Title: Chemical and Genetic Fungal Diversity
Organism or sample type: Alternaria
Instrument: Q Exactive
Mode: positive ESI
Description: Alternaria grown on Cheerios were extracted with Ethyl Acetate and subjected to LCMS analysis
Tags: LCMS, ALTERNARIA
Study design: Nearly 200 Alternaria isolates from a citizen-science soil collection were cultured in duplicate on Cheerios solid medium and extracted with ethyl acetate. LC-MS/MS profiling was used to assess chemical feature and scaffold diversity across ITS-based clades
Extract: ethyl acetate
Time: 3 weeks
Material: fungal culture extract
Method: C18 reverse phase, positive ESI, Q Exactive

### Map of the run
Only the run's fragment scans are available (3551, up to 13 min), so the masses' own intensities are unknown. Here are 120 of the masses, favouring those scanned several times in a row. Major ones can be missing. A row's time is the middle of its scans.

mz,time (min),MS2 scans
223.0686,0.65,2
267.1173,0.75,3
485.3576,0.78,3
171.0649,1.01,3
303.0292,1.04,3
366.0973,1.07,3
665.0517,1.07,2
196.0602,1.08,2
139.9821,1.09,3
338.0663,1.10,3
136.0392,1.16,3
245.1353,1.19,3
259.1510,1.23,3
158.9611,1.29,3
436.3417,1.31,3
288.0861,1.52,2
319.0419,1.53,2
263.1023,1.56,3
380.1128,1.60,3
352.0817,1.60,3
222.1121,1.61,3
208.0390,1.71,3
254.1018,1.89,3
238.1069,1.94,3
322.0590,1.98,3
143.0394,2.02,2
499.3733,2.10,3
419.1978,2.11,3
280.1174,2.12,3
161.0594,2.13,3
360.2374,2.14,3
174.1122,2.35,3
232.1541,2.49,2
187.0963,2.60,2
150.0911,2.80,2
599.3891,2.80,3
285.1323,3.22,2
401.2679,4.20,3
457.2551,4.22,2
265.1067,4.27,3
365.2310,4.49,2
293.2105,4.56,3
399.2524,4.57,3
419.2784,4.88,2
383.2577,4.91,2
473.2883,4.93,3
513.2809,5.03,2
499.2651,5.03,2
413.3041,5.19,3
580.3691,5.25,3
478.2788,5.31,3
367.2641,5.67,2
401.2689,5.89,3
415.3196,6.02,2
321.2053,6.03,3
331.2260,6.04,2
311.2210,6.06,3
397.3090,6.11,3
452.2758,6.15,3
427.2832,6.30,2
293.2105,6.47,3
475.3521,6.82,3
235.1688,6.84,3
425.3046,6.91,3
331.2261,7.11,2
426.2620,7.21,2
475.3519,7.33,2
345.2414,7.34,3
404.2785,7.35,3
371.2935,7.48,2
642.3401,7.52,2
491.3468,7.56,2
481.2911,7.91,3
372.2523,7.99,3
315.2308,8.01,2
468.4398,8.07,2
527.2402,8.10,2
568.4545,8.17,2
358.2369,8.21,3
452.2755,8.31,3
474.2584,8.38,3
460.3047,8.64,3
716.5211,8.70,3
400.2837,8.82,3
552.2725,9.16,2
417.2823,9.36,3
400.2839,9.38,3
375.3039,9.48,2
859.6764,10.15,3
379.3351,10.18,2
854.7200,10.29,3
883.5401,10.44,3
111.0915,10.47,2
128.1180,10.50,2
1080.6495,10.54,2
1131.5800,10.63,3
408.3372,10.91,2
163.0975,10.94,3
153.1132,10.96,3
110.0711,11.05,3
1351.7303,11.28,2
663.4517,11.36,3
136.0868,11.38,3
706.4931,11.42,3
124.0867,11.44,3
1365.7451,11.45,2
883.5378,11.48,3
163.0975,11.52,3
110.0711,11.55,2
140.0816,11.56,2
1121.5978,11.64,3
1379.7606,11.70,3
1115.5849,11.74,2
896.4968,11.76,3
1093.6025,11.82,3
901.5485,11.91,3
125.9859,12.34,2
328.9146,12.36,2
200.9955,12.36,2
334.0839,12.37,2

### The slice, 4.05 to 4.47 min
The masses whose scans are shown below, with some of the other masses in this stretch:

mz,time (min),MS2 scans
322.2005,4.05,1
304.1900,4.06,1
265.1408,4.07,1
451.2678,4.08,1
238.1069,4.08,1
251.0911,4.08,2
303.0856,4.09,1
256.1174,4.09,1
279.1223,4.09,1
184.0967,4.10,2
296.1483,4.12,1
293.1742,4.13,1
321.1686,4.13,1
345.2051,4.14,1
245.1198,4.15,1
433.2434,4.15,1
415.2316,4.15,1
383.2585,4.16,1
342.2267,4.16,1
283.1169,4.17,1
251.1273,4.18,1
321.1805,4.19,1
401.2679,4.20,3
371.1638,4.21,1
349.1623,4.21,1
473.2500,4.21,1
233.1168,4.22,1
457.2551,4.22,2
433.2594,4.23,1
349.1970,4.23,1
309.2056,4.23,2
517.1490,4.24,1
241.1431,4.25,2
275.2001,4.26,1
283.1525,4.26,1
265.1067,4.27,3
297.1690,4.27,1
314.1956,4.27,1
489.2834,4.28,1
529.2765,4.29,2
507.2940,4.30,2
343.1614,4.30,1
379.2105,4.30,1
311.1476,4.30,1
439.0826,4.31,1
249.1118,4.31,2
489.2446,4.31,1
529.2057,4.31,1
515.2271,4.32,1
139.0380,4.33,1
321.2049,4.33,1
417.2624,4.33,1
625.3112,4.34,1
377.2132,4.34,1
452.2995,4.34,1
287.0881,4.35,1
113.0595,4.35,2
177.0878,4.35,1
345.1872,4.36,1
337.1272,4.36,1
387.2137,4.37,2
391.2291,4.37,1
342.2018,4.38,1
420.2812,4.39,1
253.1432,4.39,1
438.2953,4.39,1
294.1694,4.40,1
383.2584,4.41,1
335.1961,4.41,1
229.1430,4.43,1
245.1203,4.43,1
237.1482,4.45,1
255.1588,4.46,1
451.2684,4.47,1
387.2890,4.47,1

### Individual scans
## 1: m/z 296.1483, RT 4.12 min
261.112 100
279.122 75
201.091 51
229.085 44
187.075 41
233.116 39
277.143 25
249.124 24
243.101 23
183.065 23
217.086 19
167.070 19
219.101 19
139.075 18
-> The ion is C15H22NO5+. Estimated probability 1.00.
Assigned peaks:
  279.122 C15H19O5+ (NH3 lost)
  261.112 C15H17O4+ (H2O + NH3 lost)
  243.101 C15H15O3+ (2 H2O + NH3 lost)
  233.116 C14H17O3+ (CH5NO2 lost)
  229.085 C14H13O3+
  219.101 C13H15O3+ (C2H7NO2 lost)
  217.086 C13H13O3+
  201.091 C13H13O2+
  187.075 C12H11O2+
  183.065 C9H11O4+
  167.070 C9H11O3+
  139.075 C8H11O2+

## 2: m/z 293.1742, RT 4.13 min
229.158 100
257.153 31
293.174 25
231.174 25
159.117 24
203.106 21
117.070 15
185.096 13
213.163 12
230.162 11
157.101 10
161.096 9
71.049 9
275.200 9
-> The ion is C17H25O4+. Estimated probability 0.99.
Assigned peaks:
  293.174 precursor
  257.153 C17H21O2+ (2 H2O lost)
  231.174 C16H23O+ (CH2O3 lost)
  229.158 C16H21O+ (CH2O2 + H2O lost)
  213.163 C16H21+ (CH4O4 lost)
  203.106 C13H15O2+ (C4H10O2 lost)
  161.096 C11H13O+
  159.117 C12H15+
  157.101 C12H13+
  117.070 C9H9+
  71.049 C4H7O+

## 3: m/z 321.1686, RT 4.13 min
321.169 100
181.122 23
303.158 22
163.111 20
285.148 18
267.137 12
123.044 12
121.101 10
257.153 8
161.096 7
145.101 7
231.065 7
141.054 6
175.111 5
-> Formula only (level 4): C18H24O5, [M+H]+.
Assigned peaks:
  321.169 precursor
  303.158 C18H23O4+ (H2O lost)
  285.148 C18H21O3+ (2 H2O lost)
  267.137 C18H19O2+ (3 H2O lost)
  257.153 C17H21O2+ (CH2O2 + H2O lost)
  181.122 C11H17O2+
  175.111 C12H15O+
  163.111 C11H15O+
  161.096 C11H13O+
  145.101 C11H13+
  141.054 C7H9O3+
  123.044 C7H7O2+
  121.101 C9H13+

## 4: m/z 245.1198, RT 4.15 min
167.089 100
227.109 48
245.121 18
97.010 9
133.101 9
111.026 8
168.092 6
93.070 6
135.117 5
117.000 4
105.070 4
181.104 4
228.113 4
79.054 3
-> The ion is C12H21O3S+. Estimated probability 0.99.
Assigned peaks:
  245.121 precursor
  227.109 C12H19O2S+ (H2O lost)
  167.089 C10H15S+ (C2H6O3 lost)
  135.117 C10H15+
  133.101 C10H13+
  117.000 C4H5O2S+
  111.026 C6H7S+
  105.070 C8H9+
  97.010 C5H5S+
  93.070 C7H9+

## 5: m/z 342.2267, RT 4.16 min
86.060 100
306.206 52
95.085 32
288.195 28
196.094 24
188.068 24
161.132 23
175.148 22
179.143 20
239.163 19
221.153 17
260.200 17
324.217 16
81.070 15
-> Likely formula C18H31NO5 ([M+H]+, ion C18H32NO5+). Estimated probability 0.81.
Assigned peaks:
  324.217 C18H30NO4+ (H2O lost)
  306.206 C18H28NO3+ (2 H2O lost)
  288.195 C18H26NO2+ (3 H2O lost)
  260.200 C17H26NO+
  239.163 C14H23O3+
  221.153 C14H21O2+
  179.143 C12H19O+
  175.148 C13H19+
  161.132 C12H17+
  95.085 C7H11+
  86.060 C4H8NO+
  81.070 C6H9+

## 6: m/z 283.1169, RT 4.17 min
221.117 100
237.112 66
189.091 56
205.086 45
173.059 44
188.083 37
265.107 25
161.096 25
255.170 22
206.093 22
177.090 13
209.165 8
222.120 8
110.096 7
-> Likely formula C14H18O6 ([M+H]+, ion C14H19O6+). Estimated probability 0.92.
Assigned peaks:
  265.107 C14H17O5+ (H2O lost)
  237.112 C13H17O4+ (CH2O2 lost)
  221.117 C13H17O3+ (CH2O3 lost)
  206.093 C12H14O3+•
  205.086 C12H13O3+ (C2H6O3 lost)
  189.091 C12H13O2+ (C2H6O4 lost)
  188.083 C12H12O2+•
  177.090 C11H13O2+
  173.059 C11H9O2+
  161.096 C11H13O+

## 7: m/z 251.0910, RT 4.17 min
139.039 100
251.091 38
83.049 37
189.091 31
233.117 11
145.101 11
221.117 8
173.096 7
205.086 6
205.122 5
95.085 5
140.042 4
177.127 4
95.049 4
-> Likely formula C13H14O5 ([M+H]+, ion C13H15O5+). Estimated probability 0.94.
Assigned peaks:
  251.091 precursor
  205.086 C12H13O3+ (CH2O2 lost)
  189.091 C12H13O2+ (CH2O3 lost)
  173.096 C12H13O+ (CH2O4 lost)
  145.101 C11H13+
  139.039 C7H7O3+
  95.085 C7H11+
  83.049 C5H7O+

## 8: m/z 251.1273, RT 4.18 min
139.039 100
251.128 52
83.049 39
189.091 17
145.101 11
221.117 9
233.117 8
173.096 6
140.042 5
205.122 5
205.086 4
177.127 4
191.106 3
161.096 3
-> Likely formula C14H18O4 ([M+H]+, ion C14H19O4+). Estimated probability 0.97. Likely class: Pyrans.
Assigned peaks:
  251.128 precursor
  233.117 C14H17O3+ (H2O lost)
  221.117 C13H17O3+ (CH2O lost)
  205.122 C13H17O2+ (CH2O2 lost)
  189.091 C12H13O2+ (C2H6O2 lost)
  173.096 C12H13O+ (C2H6O3 lost)
  145.101 C11H13+
  139.039 C7H7O3+
  83.049 C5H7O+

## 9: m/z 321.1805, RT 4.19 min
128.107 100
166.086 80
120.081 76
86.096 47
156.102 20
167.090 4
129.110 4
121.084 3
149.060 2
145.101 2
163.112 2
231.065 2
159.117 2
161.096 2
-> Level 3: related to the [M+H]+ ion of Valylphenylalanine, CC(C)C(N)C(=O)NC(Cc1ccccc1)C(=O)O, with +C3H4O (+56.0262 Da). Ion C17H25N2O4+, neutral C17H24N2O4. Treat the relationship as a lead only.
Assigned peaks:
  166.086 C9H12NO2+
  161.096 C11H13O+
  149.060 C9H9O2+
  128.107 C7H14NO+
  120.081 C8H10N+

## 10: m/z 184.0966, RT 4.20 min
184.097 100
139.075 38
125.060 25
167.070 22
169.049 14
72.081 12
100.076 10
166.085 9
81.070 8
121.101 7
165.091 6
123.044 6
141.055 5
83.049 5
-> Likely formula C9H13NO3 ([M+H]+, ion C9H14NO3+). Estimated probability 0.91.
Candidates for C9H13NO3 [M+H]+, with the chance of each:
  3-Aipta, CC(=O)C1=C(O)C(C(C)C)NC1=O (0.19)
  none of these (0.81)
Assigned peaks:
  184.097 precursor
  167.070 C9H11O3+ (NH3 lost)
  166.085 C9H12NO2+ (H2O lost)
  141.055 C7H9O3+ (C2H5N lost)
  139.075 C8H11O2+ (CH3NO lost)
  125.060 C7H9O2+ (C2H5NO lost)
  123.044 C7H7O2+ (C2H7NO lost)
  100.076 C5H10NO+ (C4H4O2 lost)
  83.049 C5H7O+
  81.070 C6H9+
  72.081 C4H10N+

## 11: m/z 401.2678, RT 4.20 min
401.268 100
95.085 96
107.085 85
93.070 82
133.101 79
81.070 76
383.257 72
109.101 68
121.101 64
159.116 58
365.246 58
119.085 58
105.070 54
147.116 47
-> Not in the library, but it fragments like terpestacin (CC1=CCC2(C)C(=O)C(=O)C(=C(C)CO)C2CCC(C)C(O)CCC(C)=CCC1) offset by -2.0157 = -H2. That gives C25H36O4 ([M+H]+). Suggests two fewer hydrogens (one more ring or double bond). The formula is firmer than the structure.
Assigned peaks:
  401.268 precursor
  383.257 C25H35O3+ (H2O lost)
  365.246 C25H33O2+ (2 H2O lost)
  159.116 C12H15+
  147.116 C11H15+
  133.101 C10H13+
  121.101 C9H13+
  119.085 C9H11+
  109.101 C8H13+
  107.085 C8H11+
  105.070 C8H9+
  95.085 C7H11+
  93.070 C7H9+
  81.070 C6H9+

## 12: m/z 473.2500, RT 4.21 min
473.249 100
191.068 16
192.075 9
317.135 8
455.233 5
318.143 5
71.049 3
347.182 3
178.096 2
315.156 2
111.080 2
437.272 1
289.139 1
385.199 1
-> Likely formula C25H38O7 ([M+Na]+, ion C25H38NaO7+). Estimated probability 0.93.
Assigned peaks:
  473.249 precursor
  385.199 C21H30NaO5+ (C4H8O2 lost)
  347.182 C18H28NaO5+
  318.143 C16H23NaO5+•
  317.135 C16H22NaO5+
  315.156 C17H24NaO4+
  191.068 C9H12NaO3+
  111.080 C7H11O+
  71.049 C4H7O+

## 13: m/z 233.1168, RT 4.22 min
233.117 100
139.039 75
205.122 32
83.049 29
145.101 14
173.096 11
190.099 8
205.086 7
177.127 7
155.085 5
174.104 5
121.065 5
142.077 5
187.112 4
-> Appears at about the same time as scan 8, and together they fit one molecule, C14H18O4, as [M+H]+ there and [M+H-H2O]+ here. That would make the ion C14H17O3+.
Assigned peaks:
  233.117 precursor
  205.122 C13H17O2+ (CO lost)
  205.086 C12H13O3+ (C2H4 lost)
  190.099 C12H14O2+•
  187.112 C13H15O+ (CH2O2 lost)
  177.127 C12H17O+ (C2O2 lost)
  173.096 C12H13O+ (C2H4O2 lost)
  155.085 C12H11+ (C2H6O3 lost)
  145.101 C11H13+ (C3H4O3 lost)
  139.039 C7H7O3+ (C7H10 lost)
  121.065 C8H9O+
  83.049 C5H7O+

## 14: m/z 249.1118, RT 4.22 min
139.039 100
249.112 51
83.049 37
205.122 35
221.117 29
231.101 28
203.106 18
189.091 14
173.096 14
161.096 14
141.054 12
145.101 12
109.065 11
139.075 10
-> The ion is C14H17O4+. Estimated probability 1.00.
Assigned peaks:
  249.112 precursor
  231.101 C14H15O3+ (H2O lost)
  221.117 C13H17O3+ (CO lost)
  205.122 C13H17O2+ (CO2 lost)
  203.106 C13H15O2+ (CH2O2 lost)
  189.091 C12H13O2+ (C2H4O2 lost)
  173.096 C12H13O+ (C2H4O3 lost)
  161.096 C11H13O+ (C3H4O3 lost)
  145.101 C11H13+
  141.054 C7H9O3+
  139.075 C8H11O2+
  139.039 C7H7O3+
  109.065 C7H9O+
  83.049 C5H7O+

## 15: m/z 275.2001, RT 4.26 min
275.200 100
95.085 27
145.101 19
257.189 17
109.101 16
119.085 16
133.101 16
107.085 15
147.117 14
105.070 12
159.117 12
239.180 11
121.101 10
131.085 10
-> The ion is C18H27O2+. Estimated probability 1.00. Likely class: Fatty Acyls.
Assigned peaks:
  275.200 precursor
  257.189 C18H25O+ (H2O lost)
  239.180 C18H23+ (2 H2O lost)
  159.117 C12H15+
  147.117 C11H15+
  145.101 C11H13+
  133.101 C10H13+
  131.085 C10H11+
  121.101 C9H13+
  119.085 C9H11+
  109.101 C8H13+
  107.085 C8H11+
  105.070 C8H9+
  95.085 C7H11+

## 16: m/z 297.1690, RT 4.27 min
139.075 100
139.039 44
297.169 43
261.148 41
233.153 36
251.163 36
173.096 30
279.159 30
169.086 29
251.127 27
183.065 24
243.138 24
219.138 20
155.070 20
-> The ion is C16H25O5+. Estimated probability 1.00.
Assigned peaks:
  297.169 precursor
  279.159 C16H23O4+ (H2O lost)
  261.148 C16H21O3+ (2 H2O lost)
  251.163 C15H23O3+ (CH2O2 lost)
  251.127 C14H19O4+ (C2H6O lost)
  243.138 C16H19O2+ (3 H2O lost)
  233.153 C15H21O2+ (CH2O2 + H2O lost)
  219.138 C14H19O2+ (C2H6O3 lost)
  183.065 C9H11O4+
  169.086 C9H13O3+
  155.070 C8H11O3+
  139.075 C8H11O2+
  139.039 C7H7O3+

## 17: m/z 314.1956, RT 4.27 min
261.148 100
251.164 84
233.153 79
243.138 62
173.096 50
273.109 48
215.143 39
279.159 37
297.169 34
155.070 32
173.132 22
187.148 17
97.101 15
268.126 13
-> Likely formula C16H24O5 ([M+NH4]+, ion C16H28NO5+). Estimated probability 0.98.
Assigned peaks:
  297.169 C16H25O5+ (NH3 lost)
  279.159 C16H23O4+ (H2O + NH3 lost)
  261.148 C16H21O3+ (2 H2O + NH3 lost)
  251.164 C15H23O3+ (CH5NO2 lost)
  243.138 C16H19O2+
  233.153 C15H21O2+
  215.143 C15H19O+
  187.148 C14H19+
  173.132 C13H17+
  155.070 C8H11O3+
  97.101 C7H13+

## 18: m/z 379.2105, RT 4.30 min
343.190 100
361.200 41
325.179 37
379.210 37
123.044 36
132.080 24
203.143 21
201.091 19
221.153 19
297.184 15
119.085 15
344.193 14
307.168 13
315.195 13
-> The ion is C21H31O6+. Estimated probability 1.00.
Assigned peaks:
  379.210 precursor
  361.200 C21H29O5+ (H2O lost)
  343.190 C21H27O4+ (2 H2O lost)
  325.179 C21H25O3+ (3 H2O lost)
  315.195 C20H27O3+ (CH2O2 + H2O lost)
  307.168 C21H23O2+
  297.184 C20H25O2+
  221.153 C14H21O2+
  203.143 C14H19O+
  201.091 C13H13O2+
  123.044 C7H7O2+
  119.085 C9H11+

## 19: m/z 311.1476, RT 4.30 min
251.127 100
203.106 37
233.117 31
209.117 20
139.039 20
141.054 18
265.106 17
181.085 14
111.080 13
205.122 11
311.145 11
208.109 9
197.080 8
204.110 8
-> Likely formula C16H22O6 ([M+H]+, ion C16H23O6+). Estimated probability 0.98.
Assigned peaks:
  265.106 C14H17O5+ (C2H6O lost)
  251.127 C14H19O4+ (C2H4O2 lost)
  233.117 C14H17O3+ (C2H6O3 lost)
  209.117 C12H17O3+
  205.122 C13H17O2+
  203.106 C13H15O2+
  197.080 C10H13O4+
  181.085 C10H13O3+
  141.054 C7H9O3+
  139.039 C7H7O3+
  111.080 C7H11O+

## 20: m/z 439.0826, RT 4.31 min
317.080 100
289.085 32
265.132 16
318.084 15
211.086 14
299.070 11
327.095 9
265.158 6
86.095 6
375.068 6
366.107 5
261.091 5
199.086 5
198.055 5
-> Tentative composition C23H19O7S+. Estimated probability 0.62.
Assigned peaks:
  375.068 C22H15O4S+ (CH2O2 + H2O lost)
  317.080 C20H13O4+
  299.070 C20H11O3+
  289.085 C19H13O3+
  261.091 C18H13O2+

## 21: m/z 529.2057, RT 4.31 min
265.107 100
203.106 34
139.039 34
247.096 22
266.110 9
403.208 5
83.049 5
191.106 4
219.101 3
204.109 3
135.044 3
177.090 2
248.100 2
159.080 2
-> The ion is C28H33O10+. Estimated probability 0.99.
Assigned peaks:
  265.107 C14H17O5+
  247.096 C14H15O4+
  203.106 C13H15O2+
  191.106 C12H15O2+
  139.039 C7H7O3+
  83.049 C5H7O+

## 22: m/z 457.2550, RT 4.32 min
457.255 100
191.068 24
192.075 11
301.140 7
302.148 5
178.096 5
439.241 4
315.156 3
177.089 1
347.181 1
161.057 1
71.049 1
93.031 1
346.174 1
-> Likely formula C25H38O6 ([M+Na]+, ion C25H38NaO6+). Estimated probability 0.97.
Assigned peaks:
  457.255 precursor
  347.181 C18H28NaO5+
  315.156 C17H24NaO4+
  302.148 C16H23NaO4+•
  301.140 C16H22NaO4+
  191.068 C9H12NaO3+
  177.089 C9H14NaO2+
  161.057 C8H10NaO2+
  71.049 C4H7O+

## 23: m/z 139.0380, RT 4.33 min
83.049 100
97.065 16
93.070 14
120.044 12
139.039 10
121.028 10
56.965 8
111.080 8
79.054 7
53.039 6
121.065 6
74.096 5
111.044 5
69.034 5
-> The ion is C7H7O3+. Estimated probability 0.99.
Assigned peaks:
  139.039 precursor
  121.028 C7H5O2+ (H2O lost)
  111.044 C6H7O2+ (CO lost)
  83.049 C5H7O+ (C2O2 lost)
  69.034 C4H5O+ (C3H2O2 lost)
  53.039 C4H5+ (C3H2O3 lost)

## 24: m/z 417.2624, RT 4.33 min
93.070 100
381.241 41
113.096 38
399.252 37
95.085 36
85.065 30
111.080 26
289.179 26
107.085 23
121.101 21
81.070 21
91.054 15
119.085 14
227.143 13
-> The ion is C25H37O5+. Estimated probability 1.00.
Assigned peaks:
  399.252 C25H35O4+ (H2O lost)
  381.241 C25H33O3+ (2 H2O lost)
  289.179 C18H25O3+
  227.143 C16H19O+
  121.101 C9H13+
  119.085 C9H11+
  113.096 C7H13O+
  111.080 C7H11O+
  107.085 C8H11+
  95.085 C7H11+
  93.070 C7H9+
  91.054 C7H7+
  85.065 C5H9O+
  81.070 C6H9+

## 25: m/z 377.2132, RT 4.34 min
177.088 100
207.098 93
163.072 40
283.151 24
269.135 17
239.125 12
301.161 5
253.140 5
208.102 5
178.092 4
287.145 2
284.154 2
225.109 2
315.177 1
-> Level 2: C14H28N6O6 | [M+H]+ | C(O)N(COC)c1nc(N(COC)COC)nc(N(COC)COC)n1.
Assigned peaks:
  301.161 C11H21N6O4+ (C3H8O2 lost)
  287.145 C10H19N6O4+ (C4H10O2 lost)
  283.151 C11H19N6O3+
  207.098 C8H11N6O+
  177.088 C7H9N6+
  163.072 C6H7N6+

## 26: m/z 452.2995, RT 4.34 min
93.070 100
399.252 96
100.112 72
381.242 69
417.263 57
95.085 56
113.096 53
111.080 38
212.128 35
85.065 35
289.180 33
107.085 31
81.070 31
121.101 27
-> The ion is C25H42NO6+. Estimated probability 1.00.
Assigned peaks:
  417.263 C25H37O5+ (H2O + NH3 lost)
  399.252 C25H35O4+ (2 H2O + NH3 lost)
  381.242 C25H33O3+
  289.180 C18H25O3+
  212.128 C11H18NO3+
  121.101 C9H13+
  113.096 C7H13O+
  111.080 C7H11O+
  107.085 C8H11+
  95.085 C7H11+
  93.070 C7H9+
  85.065 C5H9O+
  81.070 C6H9+

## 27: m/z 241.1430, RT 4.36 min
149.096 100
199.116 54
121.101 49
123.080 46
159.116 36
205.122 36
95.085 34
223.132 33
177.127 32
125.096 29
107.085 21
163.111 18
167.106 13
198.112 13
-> Likely formula C13H20O4 ([M+H]+, ion C13H21O4+). Estimated probability 0.94.
Assigned peaks:
  223.132 C13H19O3+ (H2O lost)
  205.122 C13H17O2+ (2 H2O lost)
  177.127 C12H17O+ (CH2O2 + H2O lost)
  167.106 C10H15O2+ (C3H6O2 lost)
  163.111 C11H15O+ (C2H6O3 lost)
  159.116 C12H15+
  149.096 C10H13O+ (C3H8O3 lost)
  125.096 C8H13O+
  123.080 C8H11O+
  121.101 C9H13+
  107.085 C8H11+
  95.085 C7H11+

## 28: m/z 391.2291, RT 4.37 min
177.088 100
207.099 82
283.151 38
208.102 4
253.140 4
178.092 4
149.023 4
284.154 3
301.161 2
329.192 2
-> [M+H]+ of Hexa(methoxymethyl)melamine (C15H30N6O6); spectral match. COCN(COC)c1nc(N(COC)COC)nc(N(COC)COC)n1. Class: Organonitrogen compounds.
Assigned peaks:
  329.192 C13H25N6O4+ (C2H6O2 lost)
  301.161 C11H21N6O4+ (C4H10O2 lost)
  207.099 C8H11N6O+
  177.088 C7H9N6+

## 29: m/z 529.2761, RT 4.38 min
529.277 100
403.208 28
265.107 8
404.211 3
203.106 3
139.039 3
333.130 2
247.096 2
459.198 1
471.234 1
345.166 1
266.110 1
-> Likely formula C28H42O8 ([M+Na]+, ion C28H42NaO8+). Estimated probability 0.95.
Assigned peaks:
  529.277 precursor
  403.208 C21H32NaO6+
  333.130 C16H22NaO6+
  265.107 C14H17O5+
  247.096 C14H15O4+
  203.106 C13H15O2+
  139.039 C7H7O3+

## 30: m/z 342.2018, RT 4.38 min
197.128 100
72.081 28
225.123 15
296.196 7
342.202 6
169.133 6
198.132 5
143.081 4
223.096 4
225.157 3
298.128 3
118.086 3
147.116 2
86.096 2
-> Likely formula C16H27N3O5 ([M+H]+, ion C16H28N3O5+). Estimated probability 0.84. Likely class: Carboxylic acids and derivatives.
Assigned peaks:
  342.202 precursor
  296.196 C15H26N3O3+ (CH2O2 lost)
  225.123 C11H17N2O3+
  197.128 C10H17N2O2+
  169.133 C9H17N2O+
  143.081 C6H11N2O2+
  72.081 C4H10N+

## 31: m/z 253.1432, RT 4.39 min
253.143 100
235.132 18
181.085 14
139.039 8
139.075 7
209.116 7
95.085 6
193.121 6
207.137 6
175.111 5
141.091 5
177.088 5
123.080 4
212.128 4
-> Likely formula C14H20O4 ([M+H]+, ion C14H21O4+). Estimated probability 0.97.
Assigned peaks:
  253.143 precursor
  235.132 C14H19O3+ (H2O lost)
  209.116 C12H17O3+ (C2H4O lost)
  207.137 C13H19O2+ (CH2O2 lost)
  193.121 C12H17O2+ (C2H4O2 lost)
  181.085 C10H13O3+ (C4H8O lost)
  175.111 C12H15O+ (C2H6O3 lost)
  141.091 C8H13O2+
  139.075 C8H11O2+
  139.039 C7H7O3+
  123.080 C8H11O+
  95.085 C7H11+

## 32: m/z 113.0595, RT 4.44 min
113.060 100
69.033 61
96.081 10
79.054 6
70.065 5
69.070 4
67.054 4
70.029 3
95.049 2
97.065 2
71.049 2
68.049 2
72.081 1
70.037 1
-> [M+H-H2O]+ of C6H10O3; best candidate, uncertain: (Hydroxyethyl)methacrylate, C=C(C)C(=O)OCCO. Estimated probability 0.67.
Candidates for C6H10O3 [M+H-H2O]+, with the chance of each:
  (Hydroxyethyl)methacrylate, C=C(C)C(=O)OCCO (0.67)
  none of these (0.33)
Assigned peaks:
  113.060 precursor
  69.070 C5H9+ (CO2 lost)
  69.033 C4H5O+ (C2H4O lost)
  67.054 C5H7+ (CH2O2 lost)

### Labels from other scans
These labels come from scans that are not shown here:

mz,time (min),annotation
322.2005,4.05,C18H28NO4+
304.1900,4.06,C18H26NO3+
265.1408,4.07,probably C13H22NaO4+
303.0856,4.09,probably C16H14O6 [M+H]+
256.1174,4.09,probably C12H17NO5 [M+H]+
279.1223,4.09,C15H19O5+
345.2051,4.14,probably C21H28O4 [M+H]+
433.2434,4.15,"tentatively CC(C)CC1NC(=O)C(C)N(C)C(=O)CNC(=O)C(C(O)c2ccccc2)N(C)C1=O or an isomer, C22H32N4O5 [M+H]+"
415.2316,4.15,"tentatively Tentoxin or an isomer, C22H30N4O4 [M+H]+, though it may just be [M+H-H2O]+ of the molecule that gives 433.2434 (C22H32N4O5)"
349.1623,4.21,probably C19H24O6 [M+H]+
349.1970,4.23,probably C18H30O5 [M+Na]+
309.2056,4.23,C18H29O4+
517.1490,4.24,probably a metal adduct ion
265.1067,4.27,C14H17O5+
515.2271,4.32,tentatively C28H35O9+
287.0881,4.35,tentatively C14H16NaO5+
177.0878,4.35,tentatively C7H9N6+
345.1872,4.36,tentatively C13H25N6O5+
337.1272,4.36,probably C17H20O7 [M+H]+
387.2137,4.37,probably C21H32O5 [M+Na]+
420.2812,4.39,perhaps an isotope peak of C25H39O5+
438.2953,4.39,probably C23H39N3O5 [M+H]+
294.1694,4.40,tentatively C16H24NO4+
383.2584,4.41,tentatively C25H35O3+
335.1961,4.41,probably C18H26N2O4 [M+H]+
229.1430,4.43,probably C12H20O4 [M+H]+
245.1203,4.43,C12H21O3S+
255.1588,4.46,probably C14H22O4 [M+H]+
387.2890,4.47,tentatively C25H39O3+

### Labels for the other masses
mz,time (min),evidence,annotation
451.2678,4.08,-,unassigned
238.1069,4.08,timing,probably [M+H-H2O]+ of the molecule that gives 256.1174 (C12H17NO5)
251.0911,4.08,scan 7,probably C13H14O5 [M+H]+
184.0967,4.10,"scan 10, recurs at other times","probably C9H13NO3 [M+H]+ (perhaps background, or a peak's tail)"
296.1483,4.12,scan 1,C15H22NO5+
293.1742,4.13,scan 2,C17H25O4+
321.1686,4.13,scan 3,probably C18H24O5 [M+H]+
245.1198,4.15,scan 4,C12H21O3S+
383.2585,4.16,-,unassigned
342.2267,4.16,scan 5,probably C18H31NO5 [M+H]+
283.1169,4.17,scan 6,probably C14H18O6 [M+H]+
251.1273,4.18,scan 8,probably C14H18O4 [M+H]+
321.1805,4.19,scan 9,probably C17H24N2O4 [M+H]+
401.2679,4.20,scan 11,probably C25H36O4 [M+H]+
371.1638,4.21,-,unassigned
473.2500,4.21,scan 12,probably C25H38O7 [M+Na]+
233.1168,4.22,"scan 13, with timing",probably [M+H-H2O]+ of the molecule that gives 251.1273 (C14H18O4)
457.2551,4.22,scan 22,probably C25H38O6 [M+Na]+
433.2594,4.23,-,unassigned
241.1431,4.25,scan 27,probably C13H20O4 [M+H]+
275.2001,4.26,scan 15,C18H27O2+
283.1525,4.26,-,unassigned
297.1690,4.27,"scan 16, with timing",probably [M+H]+ of the molecule that gives 314.1956 (C16H24O5)
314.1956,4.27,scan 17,probably C16H24O5 [M+NH4]+
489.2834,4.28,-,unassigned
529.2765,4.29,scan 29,probably C28H42O8 [M+Na]+
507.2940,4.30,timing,probably [M+H]+ of the molecule that gives 529.2765 (C28H42O8)
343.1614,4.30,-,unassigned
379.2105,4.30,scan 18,C21H31O6+
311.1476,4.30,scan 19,probably C16H22O6 [M+H]+
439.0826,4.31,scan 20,tentatively C23H19O7S+
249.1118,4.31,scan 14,C14H17O4+
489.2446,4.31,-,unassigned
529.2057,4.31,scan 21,C28H33O10+
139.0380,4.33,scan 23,C7H7O3+
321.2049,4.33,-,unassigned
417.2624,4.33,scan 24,C25H37O5+
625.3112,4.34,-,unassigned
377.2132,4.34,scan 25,"putatively COCN(CO)c1nc(N(COC)COC)nc(N(COC)COC)n1, C14H28N6O6 [M+H]+, usually a lab contaminant"
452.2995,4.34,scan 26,C25H42NO6+
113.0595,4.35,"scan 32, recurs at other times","tentatively (Hydroxyethyl)methacrylate, C6H10O3 [M+H-H2O]+, usually a lab contaminant (perhaps background, or a peak's tail)"
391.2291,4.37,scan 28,"putatively Hexa(methoxymethyl)melamine, C15H30N6O6 [M+H]+, usually a lab contaminant"
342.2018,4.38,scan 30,probably C16H27N3O5 [M+H]+
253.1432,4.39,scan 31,probably C14H20O4 [M+H]+
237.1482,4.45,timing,probably [M+H-H2O]+ of the molecule that gives 255.1588 (C14H22O4)
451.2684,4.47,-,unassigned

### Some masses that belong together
- At 4.09 min, 2 masses probably come from one molecule, C12H17NO5: 256.1174 [M+H]+ and 238.1069 [M+H-H2O]+.
- At 4.18 min, 2 masses probably come from one molecule, C14H18O4: 251.1273 [M+H]+ and 233.1168 [M+H-H2O]+.
- At 4.27 min, 2 masses probably come from one molecule, C16H24O5: 314.1956 [M+NH4]+ and 297.1690 [M+H]+.
- At 4.29 min, 2 masses probably come from one molecule, C28H42O8: 529.2765 [M+Na]+ and 507.2940 [M+H]+.
- At 4.46 min, 2 masses probably come from one molecule, C14H22O4: 255.1588 [M+H]+ and 237.1482 [M+H-H2O]+.